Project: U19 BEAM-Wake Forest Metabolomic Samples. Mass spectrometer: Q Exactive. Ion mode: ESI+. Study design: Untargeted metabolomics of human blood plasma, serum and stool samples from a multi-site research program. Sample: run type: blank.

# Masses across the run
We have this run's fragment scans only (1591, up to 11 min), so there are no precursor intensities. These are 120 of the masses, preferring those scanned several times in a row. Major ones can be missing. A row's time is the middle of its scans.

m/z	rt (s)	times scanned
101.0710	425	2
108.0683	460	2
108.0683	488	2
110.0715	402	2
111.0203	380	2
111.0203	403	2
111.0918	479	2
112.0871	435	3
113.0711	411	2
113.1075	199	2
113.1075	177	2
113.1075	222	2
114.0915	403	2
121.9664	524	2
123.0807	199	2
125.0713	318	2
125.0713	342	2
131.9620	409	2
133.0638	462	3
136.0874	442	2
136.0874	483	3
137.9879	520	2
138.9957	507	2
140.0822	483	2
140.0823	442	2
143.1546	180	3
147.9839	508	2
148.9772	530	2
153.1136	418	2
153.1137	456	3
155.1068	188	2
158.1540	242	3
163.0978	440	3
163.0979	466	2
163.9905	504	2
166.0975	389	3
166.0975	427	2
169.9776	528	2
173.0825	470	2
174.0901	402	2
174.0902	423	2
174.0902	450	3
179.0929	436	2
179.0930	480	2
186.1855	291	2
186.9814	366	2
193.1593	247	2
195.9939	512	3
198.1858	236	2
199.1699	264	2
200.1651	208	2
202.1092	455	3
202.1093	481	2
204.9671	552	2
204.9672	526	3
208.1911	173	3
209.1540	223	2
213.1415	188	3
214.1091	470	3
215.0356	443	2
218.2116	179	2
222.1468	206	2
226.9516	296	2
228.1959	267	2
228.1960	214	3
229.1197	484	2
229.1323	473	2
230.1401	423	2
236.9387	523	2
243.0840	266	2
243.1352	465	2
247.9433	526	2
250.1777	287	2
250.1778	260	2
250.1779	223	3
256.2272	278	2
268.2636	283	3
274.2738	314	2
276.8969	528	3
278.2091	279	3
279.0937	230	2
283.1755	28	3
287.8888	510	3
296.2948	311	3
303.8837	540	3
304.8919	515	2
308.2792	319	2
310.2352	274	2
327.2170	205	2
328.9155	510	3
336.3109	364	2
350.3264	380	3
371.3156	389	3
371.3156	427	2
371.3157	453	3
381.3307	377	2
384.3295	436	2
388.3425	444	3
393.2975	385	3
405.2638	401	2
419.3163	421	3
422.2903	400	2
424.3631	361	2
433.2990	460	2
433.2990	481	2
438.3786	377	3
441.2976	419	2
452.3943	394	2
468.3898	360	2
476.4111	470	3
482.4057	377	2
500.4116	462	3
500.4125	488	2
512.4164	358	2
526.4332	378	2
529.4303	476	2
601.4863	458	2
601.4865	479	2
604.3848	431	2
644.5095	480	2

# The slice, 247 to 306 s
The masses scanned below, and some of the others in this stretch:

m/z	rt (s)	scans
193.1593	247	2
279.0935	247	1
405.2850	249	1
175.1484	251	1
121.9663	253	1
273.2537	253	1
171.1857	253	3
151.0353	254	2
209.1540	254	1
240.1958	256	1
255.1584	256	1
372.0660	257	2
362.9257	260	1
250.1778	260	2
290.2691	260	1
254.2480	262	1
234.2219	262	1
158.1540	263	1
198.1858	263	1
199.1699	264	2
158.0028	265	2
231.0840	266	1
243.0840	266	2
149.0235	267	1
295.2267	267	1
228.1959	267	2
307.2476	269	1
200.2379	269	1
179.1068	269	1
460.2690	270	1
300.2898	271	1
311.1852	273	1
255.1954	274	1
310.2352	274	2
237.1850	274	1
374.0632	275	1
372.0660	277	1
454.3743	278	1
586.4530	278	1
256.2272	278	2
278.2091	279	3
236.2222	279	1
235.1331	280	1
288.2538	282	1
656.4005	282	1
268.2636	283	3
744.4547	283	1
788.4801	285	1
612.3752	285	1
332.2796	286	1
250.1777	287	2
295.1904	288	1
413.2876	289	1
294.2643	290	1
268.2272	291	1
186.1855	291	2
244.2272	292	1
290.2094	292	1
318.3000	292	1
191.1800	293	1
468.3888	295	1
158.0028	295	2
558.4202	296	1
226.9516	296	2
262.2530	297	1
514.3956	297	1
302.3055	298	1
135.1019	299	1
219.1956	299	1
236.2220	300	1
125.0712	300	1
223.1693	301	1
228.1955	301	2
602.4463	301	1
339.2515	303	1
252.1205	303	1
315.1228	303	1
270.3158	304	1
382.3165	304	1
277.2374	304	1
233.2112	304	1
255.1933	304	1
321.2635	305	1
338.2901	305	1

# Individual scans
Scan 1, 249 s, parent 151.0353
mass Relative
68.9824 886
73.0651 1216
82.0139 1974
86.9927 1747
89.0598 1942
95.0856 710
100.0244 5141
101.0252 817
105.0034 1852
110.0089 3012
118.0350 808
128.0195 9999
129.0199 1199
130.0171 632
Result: Probably not a sample metabolite as such: magnesium adduct ion, MgC5H7N2O2+.

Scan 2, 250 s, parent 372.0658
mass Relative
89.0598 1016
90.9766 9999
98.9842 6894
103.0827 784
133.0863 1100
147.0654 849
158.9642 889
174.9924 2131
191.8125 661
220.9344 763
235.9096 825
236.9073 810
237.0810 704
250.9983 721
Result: Likely inorganic or metal-containing ion.

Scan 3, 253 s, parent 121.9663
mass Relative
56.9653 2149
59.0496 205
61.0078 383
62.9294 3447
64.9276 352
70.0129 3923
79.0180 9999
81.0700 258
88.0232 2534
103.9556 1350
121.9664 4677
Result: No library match. No confident formula. Neutral losses: H2O to 103.9556.

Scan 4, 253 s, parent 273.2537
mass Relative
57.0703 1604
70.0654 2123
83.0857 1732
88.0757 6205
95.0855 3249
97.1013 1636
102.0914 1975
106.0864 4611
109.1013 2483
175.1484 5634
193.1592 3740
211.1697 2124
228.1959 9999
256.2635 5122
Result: Tentative composition C15H33N2O2+. The call may need more than this one scan.
Peak assignments: 228.1959 C13H26NO2+ (C2H7N lost) | 109.1013 C8H13+ | 106.0864 C4H12NO2+ | 102.0914 C5H12NO+ | 97.1013 C7H13+ | 95.0855 C7H11+ | 88.0757 C4H10NO+ | 83.0857 C6H11+ | 70.0654 C4H8N+ | 57.0703 C4H9+

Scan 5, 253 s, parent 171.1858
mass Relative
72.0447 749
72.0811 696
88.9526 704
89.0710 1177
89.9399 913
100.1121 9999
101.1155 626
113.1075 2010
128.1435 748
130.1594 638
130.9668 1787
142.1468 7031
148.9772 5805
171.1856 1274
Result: Ion C10H23N2+, likely [M+H]+ of C10H22N2; structure open.
Ranked candidates for C10H22N2 [M+H]+: N,N,N',N'-tetraethylethene-1,2-diamine, CCN(C=CN(CC)CC)CC, p=17% | none of these, p=83%
Peak assignments: 171.1856 C10H23N2+ (precursor) | 130.1594 C8H20N+ (C2H3N lost) | 128.1435 C8H18N+ (C2H5N lost) | 113.1075 C6H13N2+ (C4H10 lost) | 100.1121 C6H14N+ (C4H9N lost) | 72.0811 C4H10N+ (C6H13N lost)

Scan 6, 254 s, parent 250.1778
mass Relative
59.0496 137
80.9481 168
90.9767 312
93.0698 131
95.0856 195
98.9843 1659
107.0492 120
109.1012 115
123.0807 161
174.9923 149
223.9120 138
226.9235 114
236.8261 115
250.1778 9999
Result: Ion formula C13H25NNaO2+; adduct and structure open. This ion alone may not settle the call.

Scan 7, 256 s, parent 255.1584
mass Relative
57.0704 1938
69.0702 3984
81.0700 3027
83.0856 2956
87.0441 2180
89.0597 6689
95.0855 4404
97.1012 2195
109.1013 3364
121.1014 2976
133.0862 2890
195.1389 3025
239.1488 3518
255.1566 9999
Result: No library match. No confident formula. Neutral losses: C6H10O4 to 109.1013. Low-mass fragments fit 133.0862 C6H13O3+, 121.1014 C9H13+, 109.1013 C8H13+, 97.1012 C7H13+, 95.0855 C7H11+, 89.0597 C4H9O2+, 87.0441 C4H7O2+, 83.0856 C6H11+, 81.0700 C6H9+, 69.0702 C5H9+, 57.0704 C4H9+.

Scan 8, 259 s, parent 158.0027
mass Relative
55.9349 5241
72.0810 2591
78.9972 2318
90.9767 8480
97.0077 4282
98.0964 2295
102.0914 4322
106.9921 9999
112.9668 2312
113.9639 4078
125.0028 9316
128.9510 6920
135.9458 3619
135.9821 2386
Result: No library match. No confident formula.

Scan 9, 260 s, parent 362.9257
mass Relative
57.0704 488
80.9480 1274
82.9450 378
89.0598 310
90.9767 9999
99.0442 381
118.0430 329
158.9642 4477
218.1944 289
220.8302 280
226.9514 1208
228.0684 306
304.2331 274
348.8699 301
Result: Likely salt cluster ion.

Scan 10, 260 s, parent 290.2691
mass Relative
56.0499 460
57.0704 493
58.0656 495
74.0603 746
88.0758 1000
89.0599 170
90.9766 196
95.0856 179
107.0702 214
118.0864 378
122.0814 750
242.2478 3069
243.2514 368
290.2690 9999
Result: Ion C16H36NO3+, likely [M+H]+ of C16H35NO3; structure open. Class: Organonitrogen compounds.
Ranked candidates for C16H35NO3 [M+H]+: N,N-bis(2-hydroxyethyl)dodecan-1-amine oxide, CCCCCCCCCCCC[N+]([O-])(CCO)CCO, p=49% | none of these, p=51%
Peak assignments: 290.2690 C16H36NO3+ (precursor) | 242.2478 C15H32NO+ (CH4O2 lost) | 122.0814 C4H12NO3+ | 118.0864 C5H12NO2+ | 107.0702 C4H11O3+ | 95.0856 C7H11+ | 88.0758 C4H10NO+ | 74.0603 C3H8NO+ | 58.0656 C3H8N+ | 57.0704 C4H9+ | 56.0499 C3H6N+

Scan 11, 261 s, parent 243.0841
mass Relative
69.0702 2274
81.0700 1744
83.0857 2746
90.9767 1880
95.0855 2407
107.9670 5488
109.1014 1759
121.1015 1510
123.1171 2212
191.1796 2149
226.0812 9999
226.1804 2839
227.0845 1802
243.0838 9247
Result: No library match. Candidate ion formulas, none certain: C15H15OS+, score 0.79. Assuming C15H15OS+: fragments: 95.0855 C7H11+, 81.0700 C6H9+, 69.0702 C5H9+.

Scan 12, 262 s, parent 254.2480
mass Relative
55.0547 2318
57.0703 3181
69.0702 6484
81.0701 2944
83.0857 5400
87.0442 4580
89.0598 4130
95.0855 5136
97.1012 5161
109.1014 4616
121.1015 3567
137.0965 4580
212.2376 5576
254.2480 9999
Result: Ion C16H32NO+, likely [M+H]+ of C16H31NO; structure open.
Peak assignments: 254.2480 C16H32NO+ (precursor) | 212.2376 C14H30N+ (C2H2O lost) | 137.0965 C9H13O+ | 121.1015 C9H13+ | 109.1014 C8H13+ | 97.1012 C7H13+ | 95.0855 C7H11+ | 83.0857 C6H11+ | 81.0701 C6H9+ | 69.0702 C5H9+ | 57.0703 C4H9+ | 55.0547 C4H7+

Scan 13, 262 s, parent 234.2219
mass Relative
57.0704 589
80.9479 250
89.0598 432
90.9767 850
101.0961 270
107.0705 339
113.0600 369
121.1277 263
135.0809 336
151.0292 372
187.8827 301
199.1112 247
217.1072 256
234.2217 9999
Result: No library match. No confident formula. Low-mass fragments fit 57.0704 C4H9+.

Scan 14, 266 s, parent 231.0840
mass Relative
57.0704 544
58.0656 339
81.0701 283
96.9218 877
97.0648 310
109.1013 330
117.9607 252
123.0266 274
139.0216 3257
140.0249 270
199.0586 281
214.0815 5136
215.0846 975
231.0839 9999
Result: Ion C14H15OS+, likely [M+H]+ of C14H14OS; structure open.
Ranked candidates for C14H14OS [M+H]+: 1-methyl-4-(4-methylphenyl)sulfinylbenzene, Cc1ccc(S(=O)c2ccc(C)cc2)cc1, p=48% | none of these, p=52%
Peak assignments: 231.0839 C14H15OS+ (precursor) | 214.0815 C14H14S+• | 199.0586 C13H11S+ (CH4O lost) | 139.0216 C7H7OS+ (C7H8 lost) | 123.0266 C7H7S+ | 97.0648 C6H9O+ | 81.0701 C6H9+ | 57.0704 C4H9+

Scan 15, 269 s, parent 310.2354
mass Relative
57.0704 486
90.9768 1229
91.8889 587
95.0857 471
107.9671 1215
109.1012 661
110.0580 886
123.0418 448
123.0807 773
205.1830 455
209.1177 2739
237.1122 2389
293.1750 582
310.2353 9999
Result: Ion formula C16H33NNaO3+; adduct and structure open. This ion alone may not settle the call.

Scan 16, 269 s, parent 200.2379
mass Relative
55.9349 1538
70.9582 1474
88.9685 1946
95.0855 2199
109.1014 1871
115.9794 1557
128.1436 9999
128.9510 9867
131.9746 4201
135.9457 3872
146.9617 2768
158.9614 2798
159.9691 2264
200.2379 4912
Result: Tentative composition C13H30N+. Some main peaks are unassigned, so the spectrum may be mixed.

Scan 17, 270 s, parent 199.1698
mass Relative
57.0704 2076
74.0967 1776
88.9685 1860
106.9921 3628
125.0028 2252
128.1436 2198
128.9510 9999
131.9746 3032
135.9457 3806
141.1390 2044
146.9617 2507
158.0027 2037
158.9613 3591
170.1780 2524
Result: Ion C12H23O2+, likely [M+H]+ of C12H22O2; structure open. Some main peaks are unassigned, so the spectrum may be mixed.

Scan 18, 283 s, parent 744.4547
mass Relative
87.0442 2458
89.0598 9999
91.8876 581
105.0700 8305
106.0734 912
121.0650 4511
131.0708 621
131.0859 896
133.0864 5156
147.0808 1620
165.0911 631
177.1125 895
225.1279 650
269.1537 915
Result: Ion C38H66NO13+, likely [M+NH4]+ of C38H62O13; structure open.
Peak assignments: 269.1537 C18H21O2+ | 225.1279 C16H17O+ | 177.1125 C8H17O4+ | 165.0911 C10H13O2+ | 147.0808 C10H11O+ | 133.0864 C6H13O3+ | 131.0859 C10H11+ | 131.0708 C6H11O3+ | 121.0650 C8H9O+ | 105.0700 C8H9+ | 89.0598 C4H9O2+ | 87.0442 C4H7O2+

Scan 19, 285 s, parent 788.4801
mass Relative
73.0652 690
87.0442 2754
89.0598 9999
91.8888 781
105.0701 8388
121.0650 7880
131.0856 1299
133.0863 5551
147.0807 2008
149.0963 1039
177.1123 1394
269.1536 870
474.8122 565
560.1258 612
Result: Ion C40H70NO14+, likely [M+NH4]+ of C40H66O14; structure open.
Peak assignments: 269.1536 C18H21O2+ | 177.1123 C8H17O4+ | 149.0963 C10H13O+ | 147.0807 C10H11O+ | 133.0863 C6H13O3+ | 131.0856 C10H11+ | 121.0650 C8H9O+ | 105.0701 C8H9+ | 89.0598 C4H9O2+ | 87.0442 C4H7O2+ | 73.0652 C4H9O+

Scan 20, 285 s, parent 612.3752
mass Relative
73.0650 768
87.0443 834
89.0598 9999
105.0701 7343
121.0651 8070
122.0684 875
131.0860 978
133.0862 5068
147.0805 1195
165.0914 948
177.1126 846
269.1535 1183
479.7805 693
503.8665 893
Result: Ion C32H54NO10+, likely [M+NH4]+ of C32H50O10; structure open.
Ranked candidates for C32H50O10 [M+NH4]+: CC(c1ccccc1)c1ccc(OCCOCCOCCOCCOCCOCCOCCOCCOCCO)cc1 (in silico), p=9% | OCCOCCOCCOCCOCCOCCOCCOCCOCCOc1ccccc1CCc1ccccc1 (in silico), p=3% | none of these, p=88%
Peak assignments: 269.1535 C18H21O2+ | 177.1126 C8H17O4+ | 165.0914 C10H13O2+ | 147.0805 C10H11O+ | 133.0862 C6H13O3+ | 131.0860 C10H11+ | 121.0651 C8H9O+ | 105.0701 C8H9+ | 89.0598 C4H9O2+ | 87.0443 C4H7O2+ | 73.0650 C4H9O+

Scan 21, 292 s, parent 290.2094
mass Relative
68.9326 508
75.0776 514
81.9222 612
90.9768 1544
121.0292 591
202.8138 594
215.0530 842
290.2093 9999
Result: Ion formula C16H29NNaO2+; adduct and structure open. This ion alone may not settle the call.

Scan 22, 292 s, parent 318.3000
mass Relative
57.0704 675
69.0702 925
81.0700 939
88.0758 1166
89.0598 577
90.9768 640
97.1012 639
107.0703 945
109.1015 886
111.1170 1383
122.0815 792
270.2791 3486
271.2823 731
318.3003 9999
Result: Tentative composition C18H40NO3+.
Ranked candidates for C18H36O3 [M+NH4]+: 2-hydroxyoctadecanoate, CCCCCCCCCCCCCCCCC(O)C(=O)O, p=7% | methyl 12-hydroxyheptadecanoate, CCCCCC(O)CCCCCCCCCCC(=O)OC, p=5% | none of these, p=88%
Peak assignments: 318.3003 C18H40NO3+ (precursor) | 270.2791 C17H36NO+ (CH4O2 lost) | 122.0815 C4H12NO3+ | 111.1170 C8H15+ | 109.1015 C8H13+ | 107.0703 C4H11O3+ | 97.1012 C7H13+ | 88.0758 C4H10NO+ | 81.0700 C6H9+ | 69.0702 C5H9+ | 57.0704 C4H9+

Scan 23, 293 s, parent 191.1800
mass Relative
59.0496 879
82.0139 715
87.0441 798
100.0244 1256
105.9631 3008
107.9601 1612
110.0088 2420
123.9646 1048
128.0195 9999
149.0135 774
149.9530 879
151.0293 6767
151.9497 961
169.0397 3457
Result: Tentative composition C14H23+. This scan alone may not settle the call. Some main peaks are unassigned, so the spectrum may be mixed.

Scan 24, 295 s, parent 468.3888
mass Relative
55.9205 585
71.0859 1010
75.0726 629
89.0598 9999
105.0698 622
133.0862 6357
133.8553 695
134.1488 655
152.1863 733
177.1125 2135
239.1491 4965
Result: Ion C24H54NO7+, likely [M+NH4]+ of C24H50O7; structure open.
Ranked candidates for C24H50O7 [M+NH4]+: OCCCCCCCCCCCCCCOCCOCCOCCOCCOCCO (in silico), p=8% | CCCCCCCCCCCCC(O)COCCOCCOCCOCCOCCO, p=6% | Hexaethylene glycol monododecyl ether, CCCCCCCCCCCCOCCOCCOCCOCCOCCOCCO, p=4% | none of these, p=82%
Peak assignments: 239.1491 C10H23O6+ | 105.0698 C8H9+ | 71.0859 C5H11+

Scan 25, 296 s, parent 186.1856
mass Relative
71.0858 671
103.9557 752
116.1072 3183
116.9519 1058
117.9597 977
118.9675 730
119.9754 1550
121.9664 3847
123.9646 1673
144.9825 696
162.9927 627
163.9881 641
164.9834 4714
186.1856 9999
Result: Likely inorganic or metal-containing ion.

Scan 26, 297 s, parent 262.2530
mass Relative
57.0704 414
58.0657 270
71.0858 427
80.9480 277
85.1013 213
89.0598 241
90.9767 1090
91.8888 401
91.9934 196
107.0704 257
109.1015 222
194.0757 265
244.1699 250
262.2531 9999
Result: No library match. No confident formula. Low-mass fragments fit 109.1015 C8H13+, 85.1013 C6H13+, 71.0858 C5H11+, 58.0657 C3H8N+, 57.0704 C4H9+.

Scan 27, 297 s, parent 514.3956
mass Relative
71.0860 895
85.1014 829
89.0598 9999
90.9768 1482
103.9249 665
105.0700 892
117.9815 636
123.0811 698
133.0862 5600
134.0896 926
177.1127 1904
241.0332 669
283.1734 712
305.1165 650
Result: Tentatively CCCCCCCCCOCCOCCOCCOCCOCCOCCOCCOCCO (C25H52O9, [M+NH4]+). Class: Organooxygen compounds.
Ranked candidates for C25H52O9 [M+NH4]+: CCCCCCCCCOCCOCCOCCOCCOCCOCCOCCOCCO, p=52% | none of these, p=48%
Peak assignments: 177.1127 C8H17O4+ | 133.0862 C6H13O3+ | 123.0811 C8H11O+ | 105.0700 C8H9+ | 89.0598 C4H9O2+ | 85.1014 C6H13+ | 71.0860 C5H11+

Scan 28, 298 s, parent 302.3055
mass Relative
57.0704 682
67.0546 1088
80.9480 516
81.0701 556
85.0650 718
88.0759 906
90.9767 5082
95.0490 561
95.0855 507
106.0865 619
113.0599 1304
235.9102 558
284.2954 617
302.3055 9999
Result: Ion C18H40NO2+, likely [M+H]+ of C18H39NO2; structure open.

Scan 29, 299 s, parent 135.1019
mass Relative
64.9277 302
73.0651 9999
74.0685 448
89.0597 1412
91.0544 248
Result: Tentatively 2-(2-Ethoxyethoxy)ethanol, CCOCCOCCO (C6H14O3, [M+H]+). Class: Organooxygen compounds. This scan alone may not settle the call.
Ranked candidates for C6H14O3 [M+H]+: 2-(2-Ethoxyethoxy)ethanol, CCOCCOCCO, p=63% | none of these, p=37%
Peak assignments: 89.0597 C4H9O2+ (C2H6O lost) | 73.0651 C4H9O+ (C2H6O2 lost)

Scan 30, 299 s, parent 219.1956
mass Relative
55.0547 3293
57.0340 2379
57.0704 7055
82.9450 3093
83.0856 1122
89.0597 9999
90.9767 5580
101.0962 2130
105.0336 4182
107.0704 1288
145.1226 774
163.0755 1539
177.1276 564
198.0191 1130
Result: Tentatively 1-[2-(2-butoxyethoxy)ethoxy]butane, CCCCOCCOCCOCCCC (C12H26O3, [M+H]+). Class: Organooxygen compounds.
Ranked candidates for C12H26O3 [M+H]+: 1-[2-(2-butoxyethoxy)ethoxy]butane, CCCCOCCOCCOCCCC, p=67% | none of these, p=33%
Peak assignments: 145.1226 C8H17O2+ (C4H10O lost) | 107.0704 C4H11O3+ | 101.0962 C6H13O+ | 83.0856 C6H11+ | 57.0704 C4H9+ | 57.0340 C3H5O+ | 55.0547 C4H7+

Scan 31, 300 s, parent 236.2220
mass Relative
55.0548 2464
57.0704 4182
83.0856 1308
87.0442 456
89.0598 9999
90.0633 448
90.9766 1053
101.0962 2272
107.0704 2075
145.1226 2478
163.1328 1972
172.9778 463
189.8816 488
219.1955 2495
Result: Appears at about the same time as scan 30, and the two masses fit one molecule, C12H26O3, as [M+H]+ there and [M+NH4]+ here. [M+NH4]+ of C12H26O3, probably 1-[2-(2-butoxyethoxy)ethoxy]butane, CCCCOCCOCCOCCCC. Class: Organooxygen compounds.
Ranked candidates for C12H26O3 [M+NH4]+: 1-[2-(2-butoxyethoxy)ethoxy]butane, CCCCOCCOCCOCCCC, p=75% | none of these, p=25%
Peak assignments: 219.1955 C12H27O3+ (NH3 lost) | 163.1328 C8H19O3+ (*OCCOCCOCCCC) | 107.0704 C4H11O3+ | 101.0962 C6H13O+ (*CCOCCCC) | 87.0442 C4H7O2+ | 83.0856 C6H11+ | 57.0704 C4H9+ (*CCCC) | 55.0548 C4H7+

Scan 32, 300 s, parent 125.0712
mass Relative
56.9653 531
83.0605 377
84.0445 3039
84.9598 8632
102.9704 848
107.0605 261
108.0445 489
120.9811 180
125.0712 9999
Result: Tentative composition C6H9N2O+.

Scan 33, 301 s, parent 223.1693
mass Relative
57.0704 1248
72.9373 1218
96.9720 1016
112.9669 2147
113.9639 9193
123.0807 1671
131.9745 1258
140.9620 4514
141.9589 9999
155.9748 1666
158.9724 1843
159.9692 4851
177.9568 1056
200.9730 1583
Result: Ion C14H23O2+, likely [M+H]+ of C14H22O2; structure open. Some main peaks are unassigned, so the spectrum may be mixed.

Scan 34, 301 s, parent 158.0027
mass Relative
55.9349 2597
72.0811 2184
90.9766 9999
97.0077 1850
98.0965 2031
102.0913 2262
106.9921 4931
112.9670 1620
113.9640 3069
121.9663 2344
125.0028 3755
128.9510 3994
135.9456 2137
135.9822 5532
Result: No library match. No confident formula.

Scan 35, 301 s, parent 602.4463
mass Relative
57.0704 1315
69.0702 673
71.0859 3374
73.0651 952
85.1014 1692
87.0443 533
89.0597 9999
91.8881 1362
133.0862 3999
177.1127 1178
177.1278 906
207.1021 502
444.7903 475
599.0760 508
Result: Tentatively CCCCCCCCCOCCOCCOCCOCCOCCOCCOCCOCCOCCOCCO (C29H60O11, [M+NH4]+). Class: Organooxygen compounds.
Ranked candidates for C29H60O11 [M+NH4]+: CCCCCCCCCOCCOCCOCCOCCOCCOCCOCCOCCOCCOCCO, p=57% | none of these, p=43%
Peak assignments: 207.1021 C12H15O3+ | 177.1278 C12H17O+ | 177.1127 C8H17O4+ | 133.0862 C6H13O3+ | 89.0597 C4H9O2+ | 87.0443 C4H7O2+ | 85.1014 C6H13+ | 73.0651 C4H9O+ | 71.0859 C5H11+ | 69.0702 C5H9+ | 57.0704 C4H9+

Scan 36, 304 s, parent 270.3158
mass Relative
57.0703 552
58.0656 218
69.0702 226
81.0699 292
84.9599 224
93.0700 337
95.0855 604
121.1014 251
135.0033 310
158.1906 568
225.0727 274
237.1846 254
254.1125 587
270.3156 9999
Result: Ion formula C18H40N+; adduct and structure open.

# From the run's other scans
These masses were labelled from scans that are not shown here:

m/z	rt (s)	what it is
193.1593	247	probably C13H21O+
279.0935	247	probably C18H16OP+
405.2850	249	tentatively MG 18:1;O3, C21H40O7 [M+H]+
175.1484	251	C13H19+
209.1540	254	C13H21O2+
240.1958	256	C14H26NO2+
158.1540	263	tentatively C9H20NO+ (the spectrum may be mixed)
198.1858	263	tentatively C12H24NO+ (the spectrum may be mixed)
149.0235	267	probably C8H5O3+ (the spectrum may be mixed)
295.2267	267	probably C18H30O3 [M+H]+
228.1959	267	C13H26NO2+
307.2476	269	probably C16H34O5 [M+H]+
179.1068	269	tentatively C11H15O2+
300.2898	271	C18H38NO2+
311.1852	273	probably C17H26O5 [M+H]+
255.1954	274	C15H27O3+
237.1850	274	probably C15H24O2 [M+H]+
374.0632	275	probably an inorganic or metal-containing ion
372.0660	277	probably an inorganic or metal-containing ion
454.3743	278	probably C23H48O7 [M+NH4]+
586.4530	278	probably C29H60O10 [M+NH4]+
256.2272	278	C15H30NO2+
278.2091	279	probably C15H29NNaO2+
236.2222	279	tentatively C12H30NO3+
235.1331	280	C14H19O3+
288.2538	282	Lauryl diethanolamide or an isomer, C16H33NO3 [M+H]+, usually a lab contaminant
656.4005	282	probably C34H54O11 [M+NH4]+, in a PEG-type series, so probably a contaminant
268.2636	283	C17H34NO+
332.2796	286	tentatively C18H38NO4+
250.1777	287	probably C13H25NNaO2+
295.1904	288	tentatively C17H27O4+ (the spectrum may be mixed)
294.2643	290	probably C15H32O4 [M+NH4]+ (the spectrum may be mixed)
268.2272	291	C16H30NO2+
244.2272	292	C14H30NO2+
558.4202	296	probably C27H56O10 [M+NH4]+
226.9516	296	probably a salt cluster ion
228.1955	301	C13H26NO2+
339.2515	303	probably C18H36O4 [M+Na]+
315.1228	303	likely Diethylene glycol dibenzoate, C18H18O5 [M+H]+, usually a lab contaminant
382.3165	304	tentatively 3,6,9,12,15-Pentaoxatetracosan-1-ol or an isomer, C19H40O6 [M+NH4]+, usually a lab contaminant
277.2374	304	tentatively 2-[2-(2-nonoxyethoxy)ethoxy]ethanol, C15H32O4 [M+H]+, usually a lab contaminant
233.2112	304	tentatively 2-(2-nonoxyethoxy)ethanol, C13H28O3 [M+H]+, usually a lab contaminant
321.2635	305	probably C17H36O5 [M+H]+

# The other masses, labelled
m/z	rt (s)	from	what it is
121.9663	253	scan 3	unlabelled
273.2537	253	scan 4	tentatively C15H33N2O2+
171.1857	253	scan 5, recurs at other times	probably C10H22N2 [M+H]+ (perhaps background, or a peak's tail)
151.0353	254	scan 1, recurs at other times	probably a magnesium adduct ion (perhaps background, or a peak's tail)
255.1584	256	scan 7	unlabelled
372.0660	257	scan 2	probably an inorganic or metal-containing ion
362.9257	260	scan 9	probably a salt cluster ion
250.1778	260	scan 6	probably C13H25NNaO2+
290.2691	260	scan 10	probably C16H35NO3 [M+H]+
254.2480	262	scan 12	probably C16H31NO [M+H]+
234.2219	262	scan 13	unlabelled
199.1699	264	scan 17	probably C12H22O2 [M+H]+ (the spectrum may be mixed)
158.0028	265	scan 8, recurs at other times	unlabelled (perhaps background, or a peak's tail)
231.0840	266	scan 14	probably C14H14OS [M+H]+
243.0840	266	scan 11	unlabelled
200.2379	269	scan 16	tentatively C13H30N+ (the spectrum may be mixed)
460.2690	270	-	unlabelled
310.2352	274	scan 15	probably C16H33NNaO3+
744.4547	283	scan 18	probably C38H62O13 [M+NH4]+, in a PEG-type series, so probably a contaminant
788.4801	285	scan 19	probably C40H66O14 [M+NH4]+, in a PEG-type series, so probably a contaminant
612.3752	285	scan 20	probably C32H50O10 [M+NH4]+, in a PEG-type series, so probably a contaminant
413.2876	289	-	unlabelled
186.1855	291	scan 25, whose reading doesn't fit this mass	unlabelled
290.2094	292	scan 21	probably C16H29NNaO2+
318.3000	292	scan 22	tentatively C18H40NO3+
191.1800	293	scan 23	tentatively C14H23+ (the spectrum may be mixed)
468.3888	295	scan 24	probably C24H50O7 [M+NH4]+
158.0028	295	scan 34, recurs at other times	unlabelled (perhaps background, or a peak's tail)
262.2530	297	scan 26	unlabelled
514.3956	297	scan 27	tentatively CCCCCCCCCOCCOCCOCCOCCOCCOCCOCCOCCO, C25H52O9 [M+NH4]+, usually a lab contaminant
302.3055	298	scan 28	probably C18H39NO2 [M+H]+
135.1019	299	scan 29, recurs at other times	tentatively 2-(2-Ethoxyethoxy)ethanol, C6H14O3 [M+H]+, usually a lab contaminant (perhaps background, or a peak's tail)
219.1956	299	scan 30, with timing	probably [M+H]+ of the molecule that gives 236.2220 (likely 1-[2-(2-butoxyethoxy)ethoxy]butane), usually a lab contaminant
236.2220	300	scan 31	likely 1-[2-(2-butoxyethoxy)ethoxy]butane, C12H26O3 [M+NH4]+, usually a lab contaminant
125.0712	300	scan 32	tentatively C6H9N2O+
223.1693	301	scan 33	probably C14H22O2 [M+H]+ (the spectrum may be mixed)
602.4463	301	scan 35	tentatively CCCCCCCCCOCCOCCOCCOCCOCCOCCOCCOCCOCCOCCO, C29H60O11 [M+NH4]+, usually a lab contaminant
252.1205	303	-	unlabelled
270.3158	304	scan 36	probably C18H40N+
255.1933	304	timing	probably [M+Na]+ of the molecule that gives 233.2112 (tentatively 2-(2-nonoxyethoxy)ethanol), usually a lab contaminant
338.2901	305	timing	probably [M+NH4]+ of the molecule that gives 321.2635 (C17H36O5)

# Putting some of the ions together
- At 300 s, 2 masses probably come from one molecule, likely 1-[2-(2-butoxyethoxy)ethoxy]butane (C12H26O3), usually a lab contaminant: 236.2220 [M+NH4]+ and 219.1956 [M+H]+.
- At 304 s, 2 masses probably come from one molecule, tentatively 2-(2-nonoxyethoxy)ethanol (C13H28O3), usually a lab contaminant: 233.2112 [M+H]+ and 255.1933 [M+Na]+.
- At 305 s, 2 masses probably come from one molecule, C17H36O5: 321.2635 [M+H]+ and 338.2901 [M+NH4]+.